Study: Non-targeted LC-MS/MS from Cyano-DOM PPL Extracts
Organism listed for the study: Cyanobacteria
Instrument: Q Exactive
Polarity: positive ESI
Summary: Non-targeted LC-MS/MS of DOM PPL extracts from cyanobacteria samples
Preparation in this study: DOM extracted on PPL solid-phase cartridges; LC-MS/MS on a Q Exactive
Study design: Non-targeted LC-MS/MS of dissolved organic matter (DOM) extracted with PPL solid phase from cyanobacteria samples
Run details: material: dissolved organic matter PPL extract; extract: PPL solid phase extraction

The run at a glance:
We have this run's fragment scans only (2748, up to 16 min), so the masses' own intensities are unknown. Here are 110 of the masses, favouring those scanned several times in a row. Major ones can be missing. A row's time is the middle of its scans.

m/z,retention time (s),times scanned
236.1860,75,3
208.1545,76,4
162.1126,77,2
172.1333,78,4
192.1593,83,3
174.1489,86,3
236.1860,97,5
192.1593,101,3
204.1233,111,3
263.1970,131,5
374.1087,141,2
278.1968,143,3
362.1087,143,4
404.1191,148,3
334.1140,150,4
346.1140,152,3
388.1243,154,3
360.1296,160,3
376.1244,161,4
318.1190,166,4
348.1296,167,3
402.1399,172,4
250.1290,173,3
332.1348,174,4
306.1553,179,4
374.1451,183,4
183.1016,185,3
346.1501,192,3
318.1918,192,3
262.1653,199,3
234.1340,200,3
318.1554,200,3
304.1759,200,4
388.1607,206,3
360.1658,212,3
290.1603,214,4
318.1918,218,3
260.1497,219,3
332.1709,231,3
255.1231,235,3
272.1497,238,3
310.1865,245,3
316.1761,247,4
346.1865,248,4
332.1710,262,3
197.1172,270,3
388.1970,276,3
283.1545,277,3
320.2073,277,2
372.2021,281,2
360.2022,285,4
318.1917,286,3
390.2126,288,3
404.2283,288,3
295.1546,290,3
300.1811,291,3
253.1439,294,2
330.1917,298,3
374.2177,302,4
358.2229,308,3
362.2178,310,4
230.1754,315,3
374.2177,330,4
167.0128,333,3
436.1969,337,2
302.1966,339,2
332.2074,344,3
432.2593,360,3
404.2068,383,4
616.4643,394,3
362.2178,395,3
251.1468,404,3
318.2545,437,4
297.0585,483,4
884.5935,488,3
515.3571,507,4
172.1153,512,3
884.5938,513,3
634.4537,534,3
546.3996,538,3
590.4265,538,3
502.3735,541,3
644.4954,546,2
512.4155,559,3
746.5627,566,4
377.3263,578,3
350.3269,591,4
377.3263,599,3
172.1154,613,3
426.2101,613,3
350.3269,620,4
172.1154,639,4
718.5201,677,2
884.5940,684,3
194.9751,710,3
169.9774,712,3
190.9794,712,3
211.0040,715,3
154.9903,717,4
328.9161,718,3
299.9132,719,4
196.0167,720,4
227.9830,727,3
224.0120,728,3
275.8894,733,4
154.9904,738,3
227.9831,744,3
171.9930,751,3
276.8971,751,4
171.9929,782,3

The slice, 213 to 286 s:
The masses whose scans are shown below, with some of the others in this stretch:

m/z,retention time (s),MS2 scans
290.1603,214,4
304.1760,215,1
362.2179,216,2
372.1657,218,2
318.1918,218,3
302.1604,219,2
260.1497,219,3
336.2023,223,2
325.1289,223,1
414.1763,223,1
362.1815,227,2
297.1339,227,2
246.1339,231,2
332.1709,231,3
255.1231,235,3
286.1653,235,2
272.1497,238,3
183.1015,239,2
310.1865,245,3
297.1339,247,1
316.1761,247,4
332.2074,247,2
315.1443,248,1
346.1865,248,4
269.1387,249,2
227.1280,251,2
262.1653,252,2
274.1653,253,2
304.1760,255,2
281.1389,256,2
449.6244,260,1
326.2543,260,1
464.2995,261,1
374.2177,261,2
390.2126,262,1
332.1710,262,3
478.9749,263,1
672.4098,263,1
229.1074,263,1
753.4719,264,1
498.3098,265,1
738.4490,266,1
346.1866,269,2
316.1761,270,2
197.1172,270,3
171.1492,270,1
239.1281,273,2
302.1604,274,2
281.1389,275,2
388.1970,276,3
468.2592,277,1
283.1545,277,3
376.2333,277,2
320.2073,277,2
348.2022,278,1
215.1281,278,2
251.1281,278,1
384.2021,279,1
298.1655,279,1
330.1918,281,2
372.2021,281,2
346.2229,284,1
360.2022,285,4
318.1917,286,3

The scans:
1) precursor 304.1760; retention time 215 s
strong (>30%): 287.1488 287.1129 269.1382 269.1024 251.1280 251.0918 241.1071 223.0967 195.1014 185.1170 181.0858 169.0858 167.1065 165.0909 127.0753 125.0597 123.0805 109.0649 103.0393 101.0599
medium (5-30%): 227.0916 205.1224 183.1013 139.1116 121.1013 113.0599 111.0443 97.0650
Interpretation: C14H26NO6+; most likely C14H22O6 as [M+NH4]+. No structure assigned.
Peaks: 287.1488: C14H23O6+; 269.1382: C14H21O5+; 251.1280: C14H19O4+; 241.1071: C12H17O5+; 227.0916: C11H15O5+; 223.0967: C12H15O4+; 205.1224: C13H17O2+; 195.1014: C11H15O3+; 185.1170: C10H17O3+; 183.1013: C10H15O3+; 169.0858: C9H13O3+; 167.1065: C10H15O2+; 165.0909: C10H13O2+; 139.1116: C9H15O+; 127.0753: C7H11O2+; 125.0597: C7H9O2+; 123.0805: C8H11O+; 121.1013: C9H13+; 113.0599: C6H9O2+; 111.0443: C6H7O2+; 109.0649: C7H9O+; 103.0393: C4H7O3+; 101.0599: C5H9O2+; 97.0650: C6H9O+

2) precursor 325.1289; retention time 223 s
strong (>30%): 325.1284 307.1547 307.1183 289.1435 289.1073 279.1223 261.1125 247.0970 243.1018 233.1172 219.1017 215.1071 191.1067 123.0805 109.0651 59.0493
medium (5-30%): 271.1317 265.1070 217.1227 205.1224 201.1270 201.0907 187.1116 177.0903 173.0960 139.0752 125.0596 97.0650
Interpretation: C16H21O7+; most likely C16H20O7 as [M+H]+. No structure assigned.
Peaks: 325.1284: C16H21O7+ precursor; 307.1183: C16H19O6+; 289.1073: C16H17O5+; 279.1223: C15H19O5+; 265.1070: C14H17O5+; 261.1125: C15H17O4+; 247.0970: C14H15O4+; 243.1018: C15H15O3+; 233.1172: C14H17O3+; 219.1017: C13H15O3+; 217.1227: C14H17O2+; 215.1071: C14H15O2+; 205.1224: C13H17O2+; 201.1270: C14H17O+; 201.0907: C13H13O2+; 191.1067: C12H15O2+; 187.1116: C13H15O+; 177.0903: C11H13O2+; 173.0960: C12H13O+; 139.0752: C8H11O2+; 125.0596: C7H9O2+; 123.0805: C8H11O+; 109.0651: C7H9O+; 97.0650: C6H9O+; 59.0493: C3H7O+

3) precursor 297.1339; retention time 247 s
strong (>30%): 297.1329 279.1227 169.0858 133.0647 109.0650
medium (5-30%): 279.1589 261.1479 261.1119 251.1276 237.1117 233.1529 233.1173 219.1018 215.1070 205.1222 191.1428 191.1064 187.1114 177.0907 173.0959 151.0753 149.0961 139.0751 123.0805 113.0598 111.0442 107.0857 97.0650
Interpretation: Composition C15H21O6+; not identified further.
Peaks: 297.1329: C15H21O6+ precursor; 279.1227: C15H19O5+; 261.1119: C15H17O4+; 251.1276: C14H19O4+; 237.1117: C13H17O4+; 233.1173: C14H17O3+; 219.1018: C13H15O3+; 215.1070: C14H15O2+; 205.1222: C13H17O2+; 191.1428: C13H19O+; 191.1064: C12H15O2+; 187.1114: C13H15O+; 177.0907: C11H13O2+; 173.0959: C12H13O+; 169.0858: C9H13O3+; 151.0753: C9H11O2+; 149.0961: C10H13O+; 139.0751: C8H11O2+; 133.0647: C9H9O+; 123.0805: C8H11O+; 113.0598: C6H9O2+; 111.0442: C6H7O2+; 109.0650: C7H9O+; 107.0857: C8H11+; 97.0650: C6H9O+

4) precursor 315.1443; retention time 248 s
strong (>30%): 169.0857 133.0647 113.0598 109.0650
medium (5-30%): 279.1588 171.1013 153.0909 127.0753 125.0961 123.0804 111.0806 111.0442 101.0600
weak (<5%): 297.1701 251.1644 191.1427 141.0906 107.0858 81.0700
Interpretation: Tentative composition C15H23O7+. Another ion of the same compound would help confirm this.
Peaks: 191.1427: C13H19O+; 171.1013: C9H15O3+; 169.0857: C9H13O3+; 153.0909: C9H13O2+; 141.0906: C8H13O2+; 133.0647: C9H9O+; 127.0753: C7H11O2+; 125.0961: C8H13O+; 123.0804: C8H11O+; 113.0598: C6H9O2+; 111.0806: C7H11O+; 111.0442: C6H7O2+; 109.0650: C7H9O+; 107.0858: C8H11+; 101.0600: C5H9O2+; 81.0700: C6H9+

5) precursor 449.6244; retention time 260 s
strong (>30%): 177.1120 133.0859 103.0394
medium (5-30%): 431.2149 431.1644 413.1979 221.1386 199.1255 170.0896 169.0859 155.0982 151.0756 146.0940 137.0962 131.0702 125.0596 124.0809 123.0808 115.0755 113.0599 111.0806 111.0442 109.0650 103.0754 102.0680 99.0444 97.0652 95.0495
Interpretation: Small ions: 103.0394 C4H7O3+, 97.0652 C6H9O+.

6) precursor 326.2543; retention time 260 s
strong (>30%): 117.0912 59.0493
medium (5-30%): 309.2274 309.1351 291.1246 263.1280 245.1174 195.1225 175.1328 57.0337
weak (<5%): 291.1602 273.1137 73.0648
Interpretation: [M+NH4]+ of C15H32O6; probably PPG (5), CC(O)COC(C)COC(C)COC(C)COC(C)CO or a near isomer. Likely class: Organooxygen compounds.
Structure candidates for C15H32O6 [M+NH4]+, most likely first: PPG (5), CC(O)COC(C)COC(C)COC(C)COC(C)CO, p=0.42; OCCCOCCCOCCCOCCCOCCCO, p=0.07; CC(O)COC(C)COCC(C)OCC(C)OCC(C)O, p=0.05; CC(O)COCC(C)OC(C)COCC(C)OC(C)CO, p=0.04; none of these, p=0.42
Peaks: 309.2274: C15H33O6+; 195.1225: C8H19O5+; 175.1328: C9H19O3+; 117.0912: C6H13O2+; 73.0648: C4H9O+; 59.0493: C3H7O+; 57.0337: C3H5O+

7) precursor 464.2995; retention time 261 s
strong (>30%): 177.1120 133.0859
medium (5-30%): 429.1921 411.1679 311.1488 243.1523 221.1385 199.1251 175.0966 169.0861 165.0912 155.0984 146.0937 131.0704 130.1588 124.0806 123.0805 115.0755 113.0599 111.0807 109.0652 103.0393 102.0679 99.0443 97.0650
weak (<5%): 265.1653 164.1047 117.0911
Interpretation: Small ions: 130.1588 C8H20N+, 109.0652 C7H9O+, 103.0393 C4H7O3+.

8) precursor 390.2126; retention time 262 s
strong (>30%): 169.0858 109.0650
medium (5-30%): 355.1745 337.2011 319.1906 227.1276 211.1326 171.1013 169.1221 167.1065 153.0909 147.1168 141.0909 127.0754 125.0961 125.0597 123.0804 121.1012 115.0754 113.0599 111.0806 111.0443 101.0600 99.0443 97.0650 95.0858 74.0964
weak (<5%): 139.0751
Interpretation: C18H32NO8+; most likely C18H28O8 as [M+NH4]+. No structure assigned.
Peaks: 355.1745: C18H27O7+; 227.1276: C12H19O4+; 211.1326: C12H19O3+; 171.1013: C9H15O3+; 169.1221: C10H17O2+; 169.0858: C9H13O3+; 167.1065: C10H15O2+; 153.0909: C9H13O2+; 147.1168: C11H15+; 141.0909: C8H13O2+; 139.0751: C8H11O2+; 127.0754: C7H11O2+; 125.0961: C8H13O+; 125.0597: C7H9O2+; 123.0804: C8H11O+; 121.1012: C9H13+; 115.0754: C6H11O2+; 113.0599: C6H9O2+; 111.0806: C7H11O+; 111.0443: C6H7O2+; 109.0650: C7H9O+; 101.0600: C5H9O2+; 99.0443: C5H7O2+; 97.0650: C6H9O+; 95.0858: C7H11+

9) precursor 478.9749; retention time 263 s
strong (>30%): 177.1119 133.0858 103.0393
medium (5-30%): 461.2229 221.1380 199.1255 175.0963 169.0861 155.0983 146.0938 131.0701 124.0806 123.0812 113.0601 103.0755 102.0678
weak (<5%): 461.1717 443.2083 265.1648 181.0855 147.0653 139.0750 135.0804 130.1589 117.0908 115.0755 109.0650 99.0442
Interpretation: Small ions: 123.0812 C8H11O+, 113.0601 C6H9O2+, 103.0393 C4H7O3+.

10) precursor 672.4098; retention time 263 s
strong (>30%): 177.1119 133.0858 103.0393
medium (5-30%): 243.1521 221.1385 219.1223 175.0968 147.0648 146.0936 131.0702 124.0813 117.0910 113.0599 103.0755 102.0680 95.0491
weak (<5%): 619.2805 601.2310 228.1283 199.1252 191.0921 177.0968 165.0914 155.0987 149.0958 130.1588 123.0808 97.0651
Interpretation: Tentative formulas, best first: C31H63NO12P+, score 0.13; C36H59NNaO9+, score 0.09. Small ions: 103.0393 C4H7O3+.

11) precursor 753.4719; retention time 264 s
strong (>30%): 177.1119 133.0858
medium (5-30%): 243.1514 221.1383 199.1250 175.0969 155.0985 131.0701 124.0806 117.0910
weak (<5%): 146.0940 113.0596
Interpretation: Tentative formulas, best first: C41H70O10P+, score 0.45.

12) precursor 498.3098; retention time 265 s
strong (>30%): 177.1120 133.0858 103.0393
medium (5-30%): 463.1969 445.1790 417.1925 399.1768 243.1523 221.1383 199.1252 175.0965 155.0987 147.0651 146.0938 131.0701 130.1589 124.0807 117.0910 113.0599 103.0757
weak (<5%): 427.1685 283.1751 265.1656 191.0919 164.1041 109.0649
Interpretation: Small ions: 130.1589 C8H20N+, 103.0393 C4H7O3+.

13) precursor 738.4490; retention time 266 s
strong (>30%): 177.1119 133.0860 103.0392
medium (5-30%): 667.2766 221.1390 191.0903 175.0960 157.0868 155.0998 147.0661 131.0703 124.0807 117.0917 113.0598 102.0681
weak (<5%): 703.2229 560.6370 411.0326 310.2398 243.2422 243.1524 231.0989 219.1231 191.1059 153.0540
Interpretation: C32H68NO17+; most likely C32H64O17 as [M+NH4]+. No structure assigned.
Structure candidates, most likely first: CCOC(=O)COCCOCCOCCOCCOCCOCCOCCOCCOCCOCCOCCOCCOCCOCCO as [M+NH4]+ (in silico), p=0.07; CC(=O)OCCOCCOCCOCCOCCOCCOCCOCCOCCOCCOCCOCCOCCOCCOCCO as [M+NH4]+, p=0.04; NOCCOCCOCCOCCOCCOCCOCCOCCOCCOCCOCCOCCOCCOCCOCCOCCO as [M+H]+, p=0.04; none of these, p=0.85
Peaks: 310.2398: C18H32NO3+; 221.1390: C10H21O5+; 219.1231: C10H19O5+; 191.1059: C12H15O2+; 191.0903: C8H15O5+; 177.1119: C8H17O4+; 175.0960: C8H15O4+; 157.0868: C8H13O3+; 153.0540: C8H9O3+; 147.0661: C6H11O4+; 133.0860: C6H13O3+; 131.0703: C6H11O3+; 117.0917: C6H13O2+; 113.0598: C6H9O2+; 103.0392: C4H7O3+

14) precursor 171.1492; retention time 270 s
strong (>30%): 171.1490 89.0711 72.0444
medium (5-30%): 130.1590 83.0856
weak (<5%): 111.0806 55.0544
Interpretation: [M+H]+ of C9H18N2O; best candidate, uncertain: 3-Cyclohexyl-1,1-dimethylurea, CN(C)C(=O)NC1CCCCC1.
Structure candidates for C9H18N2O [M+H]+, most likely first: 3-Cyclohexyl-1,1-dimethylurea, CN(C)C(=O)NC1CCCCC1, p=0.53; none of these, p=0.47
Peaks: 171.1490: C9H19N2O+ precursor; 111.0806: C7H11O+; 89.0711: C3H9N2O+; 83.0856: C6H11+; 72.0444: C3H6NO+; 55.0544: C4H7+

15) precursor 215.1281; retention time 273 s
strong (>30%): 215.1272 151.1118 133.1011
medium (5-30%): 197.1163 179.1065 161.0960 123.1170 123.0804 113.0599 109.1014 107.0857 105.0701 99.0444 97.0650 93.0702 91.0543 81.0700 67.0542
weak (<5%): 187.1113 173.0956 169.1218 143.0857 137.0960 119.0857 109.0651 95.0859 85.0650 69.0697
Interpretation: Tentatively the lipid FA 11:2;O2 (C11H18O4, [M+H]+).
Peaks: 215.1272: C11H19O4+ precursor; 197.1163: C11H17O3+; 179.1065: C11H15O2+; 169.1218: C10H17O2+; 161.0960: C11H13O+; 151.1118: C10H15O+; 143.0857: C11H11+; 137.0960: C9H13O+; 133.1011: C10H13+; 123.1170: C9H15+; 123.0804: C8H11O+; 119.0857: C9H11+; 113.0599: C6H9O2+; 109.1014: C8H13+; 109.0651: C7H9O+; 107.0857: C8H11+; 105.0701: C8H9+; 99.0444: C5H7O2+; 97.0650: C6H9O+; 95.0859: C7H11+; 93.0702: C7H9+; 91.0543: C7H7+; 85.0650: C5H9O+; 81.0700: C6H9+; 69.0697: C5H9+; 67.0542: C5H7+

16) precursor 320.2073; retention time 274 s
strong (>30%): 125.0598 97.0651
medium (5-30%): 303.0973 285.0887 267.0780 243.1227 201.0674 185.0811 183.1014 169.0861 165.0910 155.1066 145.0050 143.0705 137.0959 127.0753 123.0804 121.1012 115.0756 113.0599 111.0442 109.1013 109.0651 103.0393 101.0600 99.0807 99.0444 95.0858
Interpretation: C15H30NO6+; most likely C15H26O6 as [M+NH4]+. No structure assigned.
Peaks: 243.1227: C12H19O5+; 169.0861: C9H13O3+; 165.0910: C10H13O2+; 155.1066: C9H15O2+; 143.0705: C7H11O3+; 137.0959: C9H13O+; 127.0753: C7H11O2+; 125.0598: C7H9O2+; 123.0804: C8H11O+; 121.1012: C9H13+; 115.0756: C6H11O2+; 113.0599: C6H9O2+; 111.0442: C6H7O2+; 109.1013: C8H13+; 109.0651: C7H9O+; 103.0393: C4H7O3+; 101.0600: C5H9O2+; 99.0807: C6H11O+; 99.0444: C5H7O2+; 97.0651: C6H9O+; 95.0858: C7H11+

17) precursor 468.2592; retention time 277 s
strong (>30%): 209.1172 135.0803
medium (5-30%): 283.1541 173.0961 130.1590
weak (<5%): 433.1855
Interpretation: Likely CC(C)(c1ccc(OCC(O)CO)cc1)c1ccc(OCC(O)COCC(O)CO)cc1 (C24H34O8, [M+NH4]+).
Structure candidates for C24H34O8 [M+NH4]+, most likely first: CC(C)(c1ccc(OCC(O)CO)cc1)c1ccc(OCC(O)COCC(O)CO)cc1, p=0.73; none of these, p=0.27
Peaks: 283.1541: C15H23O5+ (piece *C(C)(C)c1ccc(OCC(O)COCC(O)CO)cc1); 209.1172: C12H17O3+ (piece *C(C)(C)c1ccc(OCC(O)CO)cc1); 173.0961: C12H13O+; 135.0803: C9H11O+

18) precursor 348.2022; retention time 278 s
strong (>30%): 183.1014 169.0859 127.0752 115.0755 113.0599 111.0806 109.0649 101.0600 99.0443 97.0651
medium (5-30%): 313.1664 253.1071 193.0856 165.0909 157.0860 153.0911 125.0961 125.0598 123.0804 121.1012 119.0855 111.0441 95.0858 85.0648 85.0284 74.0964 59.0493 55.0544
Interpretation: C16H30NO7+; most likely C16H26O7 as [M+NH4]+. No structure assigned.
Structure candidates for C16H26O7 [M+NH4]+, most likely first: C=CC(O)(C1COC(C)(C)O1)C(OC(C)=O)C1COC(C)(C)O1, p=0.10; CC1(C)OCC(C2OC(C)(C)OC2C2OC(C)(C)OC2C=O)O1, p=0.06; CC(=O)OCC1(C)C(C2COC(C)(C)O2)OC2OC(C)(C)OC21, p=0.03; none of these, p=0.81
Peaks: 313.1664: C16H25O6+; 253.1071: C13H17O5+; 183.1014: C10H15O3+; 169.0859: C9H13O3+; 165.0909: C10H13O2+; 157.0860: C8H13O3+; 153.0911: C9H13O2+; 127.0752: C7H11O2+; 125.0961: C8H13O+; 125.0598: C7H9O2+; 123.0804: C8H11O+; 121.1012: C9H13+; 119.0855: C9H11+; 115.0755: C6H11O2+; 113.0599: C6H9O2+; 111.0806: C7H11O+; 111.0441: C6H7O2+; 109.0649: C7H9O+; 101.0600: C5H9O2+; 99.0443: C5H7O2+; 97.0651: C6H9O+; 95.0858: C7H11+; 85.0648: C5H9O+; 85.0284: C4H5O2+; 59.0493: C3H7O+; 55.0544: C4H7+

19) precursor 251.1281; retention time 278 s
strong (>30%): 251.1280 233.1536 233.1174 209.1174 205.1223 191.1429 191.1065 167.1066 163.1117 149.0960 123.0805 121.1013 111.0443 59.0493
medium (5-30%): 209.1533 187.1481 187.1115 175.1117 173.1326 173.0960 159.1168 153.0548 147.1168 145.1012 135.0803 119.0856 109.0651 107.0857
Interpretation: C14H19O4+; most likely C14H18O4 as [M+H]+. No structure assigned.
Peaks: 251.1280: C14H19O4+ precursor; 233.1174: C14H17O3+; 209.1174: C12H17O3+; 205.1223: C13H17O2+; 191.1065: C12H15O2+; 187.1115: C13H15O+; 175.1117: C12H15O+; 173.1326: C13H17+; 173.0960: C12H13O+; 167.1066: C10H15O2+; 163.1117: C11H15O+; 159.1168: C12H15+; 153.0548: C8H9O3+; 149.0960: C10H13O+; 147.1168: C11H15+; 145.1012: C11H13+; 135.0803: C9H11O+; 123.0805: C8H11O+; 121.1013: C9H13+; 119.0856: C9H11+; 111.0443: C6H7O2+; 109.0651: C7H9O+; 107.0857: C8H11+; 59.0493: C3H7O+

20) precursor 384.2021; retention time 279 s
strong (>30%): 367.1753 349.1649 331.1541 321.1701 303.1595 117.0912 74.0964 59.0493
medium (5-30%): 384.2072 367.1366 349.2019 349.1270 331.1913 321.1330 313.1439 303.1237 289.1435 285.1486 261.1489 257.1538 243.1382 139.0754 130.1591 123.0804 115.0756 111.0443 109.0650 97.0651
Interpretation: Composition C19H30NO7+; not identified further.
Peaks: 367.1753: C19H27O7+; 349.1649: C19H25O6+; 331.1541: C19H23O5+; 321.1701: C18H25O5+; 321.1330: C17H21O6+; 313.1439: C19H21O4+; 303.1595: C18H23O4+; 303.1237: C17H19O5+; 289.1435: C17H21O4+; 285.1486: C18H21O3+; 261.1489: C16H21O3+; 257.1538: C17H21O2+; 243.1382: C16H19O2+; 139.0754: C8H11O2+; 123.0804: C8H11O+; 117.0912: C6H13O2+; 115.0756: C6H11O2+; 111.0443: C6H7O2+; 109.0650: C7H9O+; 97.0651: C6H9O+; 59.0493: C3H7O+

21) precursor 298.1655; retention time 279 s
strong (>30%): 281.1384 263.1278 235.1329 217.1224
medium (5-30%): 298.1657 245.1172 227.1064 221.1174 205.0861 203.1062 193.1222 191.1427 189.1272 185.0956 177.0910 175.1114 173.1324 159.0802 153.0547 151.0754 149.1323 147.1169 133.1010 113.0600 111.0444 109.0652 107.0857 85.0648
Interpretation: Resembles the [M+NH4]+ spectrum of Ambrosic acid (C=C(C(=O)O)C1CC2(C)C(=O)CCC23OC1CC3C, m/z 282.1700); the precursor differs by +O. That gives C15H20O5 ([M+NH4]+). The link is tentative.
Peaks: 298.1657: C15H24NO5+ precursor; 281.1384: C15H21O5+; 263.1278: C15H19O4+; 245.1172: C15H17O3+; 235.1329: C14H19O3+; 227.1064: C15H15O2+; 217.1224: C14H17O2+; 203.1062: C13H15O2+; 193.1222: C12H17O2+; 191.1427: C13H19O+; 189.1272: C13H17O+; 185.0956: C13H13O+; 177.0910: C11H13O2+; 175.1114: C12H15O+; 173.1324: C13H17+; 159.0802: C11H11O+; 147.1169: C11H15+; 133.1010: C10H13+; 109.0652: C7H9O+; 107.0857: C8H11+; 85.0648: C5H9O+

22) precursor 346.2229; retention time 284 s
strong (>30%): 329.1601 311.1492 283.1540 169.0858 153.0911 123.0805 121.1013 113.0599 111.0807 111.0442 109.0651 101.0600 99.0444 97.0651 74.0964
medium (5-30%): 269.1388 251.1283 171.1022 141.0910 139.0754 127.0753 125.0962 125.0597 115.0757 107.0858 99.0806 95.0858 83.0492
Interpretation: Tentative composition C17H32NO6+. A better scan would help confirm this.
Peaks: 283.1540: C15H23O5+; 269.1388: C14H21O5+; 251.1283: C14H19O4+; 171.1022: C9H15O3+; 169.0858: C9H13O3+; 153.0911: C9H13O2+; 141.0910: C8H13O2+; 139.0754: C8H11O2+; 127.0753: C7H11O2+; 125.0962: C8H13O+; 125.0597: C7H9O2+; 123.0805: C8H11O+; 121.1013: C9H13+; 115.0757: C6H11O2+; 113.0599: C6H9O2+; 111.0807: C7H11O+; 111.0442: C6H7O2+; 109.0651: C7H9O+; 107.0858: C8H11+; 101.0600: C5H9O2+; 99.0806: C6H11O+; 99.0444: C5H7O2+; 97.0651: C6H9O+; 95.0858: C7H11+; 83.0492: C5H7O+

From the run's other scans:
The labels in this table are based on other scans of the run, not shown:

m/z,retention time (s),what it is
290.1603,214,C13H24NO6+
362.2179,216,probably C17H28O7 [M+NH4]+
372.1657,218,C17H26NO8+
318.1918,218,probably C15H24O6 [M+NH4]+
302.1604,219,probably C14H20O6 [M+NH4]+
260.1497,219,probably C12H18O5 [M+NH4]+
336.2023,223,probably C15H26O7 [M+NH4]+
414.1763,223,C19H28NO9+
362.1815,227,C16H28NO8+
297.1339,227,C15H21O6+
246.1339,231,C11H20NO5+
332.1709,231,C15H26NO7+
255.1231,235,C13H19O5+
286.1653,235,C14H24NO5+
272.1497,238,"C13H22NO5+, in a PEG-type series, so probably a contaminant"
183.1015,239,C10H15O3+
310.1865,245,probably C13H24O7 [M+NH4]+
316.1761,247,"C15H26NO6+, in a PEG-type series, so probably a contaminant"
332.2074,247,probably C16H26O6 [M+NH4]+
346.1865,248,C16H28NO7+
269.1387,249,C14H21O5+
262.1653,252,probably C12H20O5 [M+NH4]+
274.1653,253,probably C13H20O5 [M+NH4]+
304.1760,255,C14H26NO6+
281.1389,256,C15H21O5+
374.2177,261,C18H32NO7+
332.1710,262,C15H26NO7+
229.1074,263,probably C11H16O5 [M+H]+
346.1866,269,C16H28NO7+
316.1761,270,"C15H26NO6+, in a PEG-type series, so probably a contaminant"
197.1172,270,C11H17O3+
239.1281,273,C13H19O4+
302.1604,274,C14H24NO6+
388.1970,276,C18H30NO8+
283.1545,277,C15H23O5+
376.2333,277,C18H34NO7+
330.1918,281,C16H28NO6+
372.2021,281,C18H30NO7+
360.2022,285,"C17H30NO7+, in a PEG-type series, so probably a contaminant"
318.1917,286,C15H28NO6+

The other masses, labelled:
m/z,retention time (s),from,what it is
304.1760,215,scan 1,probably C14H22O6 [M+NH4]+
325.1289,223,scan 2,probably C16H20O7 [M+H]+
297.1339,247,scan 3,C15H21O6+
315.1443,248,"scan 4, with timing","tentatively C15H23O7+, though it may just be [M+Na]+ of the molecule that gives 310.1865 (C13H24O7)"
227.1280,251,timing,probably [M+H-H2O]+ of the molecule that gives 262.1653 (C12H20O5)
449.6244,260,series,"likely an ethoxylated polymer, one of a series with steps of C2H4O"
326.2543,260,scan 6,"likely PPG (5) or an isomer, C15H32O6 [M+NH4]+, usually a lab contaminant"
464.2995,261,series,"likely an ethoxylated polymer, one of a series with steps of C2H4O"
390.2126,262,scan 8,probably C18H28O8 [M+NH4]+
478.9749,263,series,"likely an ethoxylated polymer, one of a series with steps of C2H4O"
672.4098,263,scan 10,unassigned
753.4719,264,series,"likely an ethoxylated polymer, one of a series with steps of C2H4O"
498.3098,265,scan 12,unassigned
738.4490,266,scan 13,probably C32H64O17 [M+NH4]+
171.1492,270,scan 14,"tentatively 3-Cyclohexyl-1,1-dimethylurea, C9H18N2O [M+H]+"
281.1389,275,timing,probably [M+H]+ of the molecule that gives 298.1655 (C15H20O5)
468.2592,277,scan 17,"likely CC(C)(c1ccc(OCC(O)CO)cc1)c1ccc(OCC(O)COCC(O)CO)cc1, C24H34O8 [M+NH4]+, usually a lab contaminant"
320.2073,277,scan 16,probably C15H26O6 [M+NH4]+
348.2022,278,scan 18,probably C16H26O7 [M+NH4]+
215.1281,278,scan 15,"tentatively FA 11:2;O2, C11H18O4 [M+H]+"
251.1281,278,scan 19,probably C14H18O4 [M+H]+
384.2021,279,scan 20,C19H30NO7+
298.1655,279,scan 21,probably C15H20O5 [M+NH4]+
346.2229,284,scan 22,tentatively C17H32NO6+

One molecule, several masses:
- At 252 s, 2 masses probably come from one molecule, C12H20O5: 262.1653 [M+NH4]+ and 227.1280 [M+H-H2O]+.
- At 279 s, 2 masses probably come from one molecule, C15H20O5: 298.1655 [M+NH4]+ and 281.1389 [M+H]+.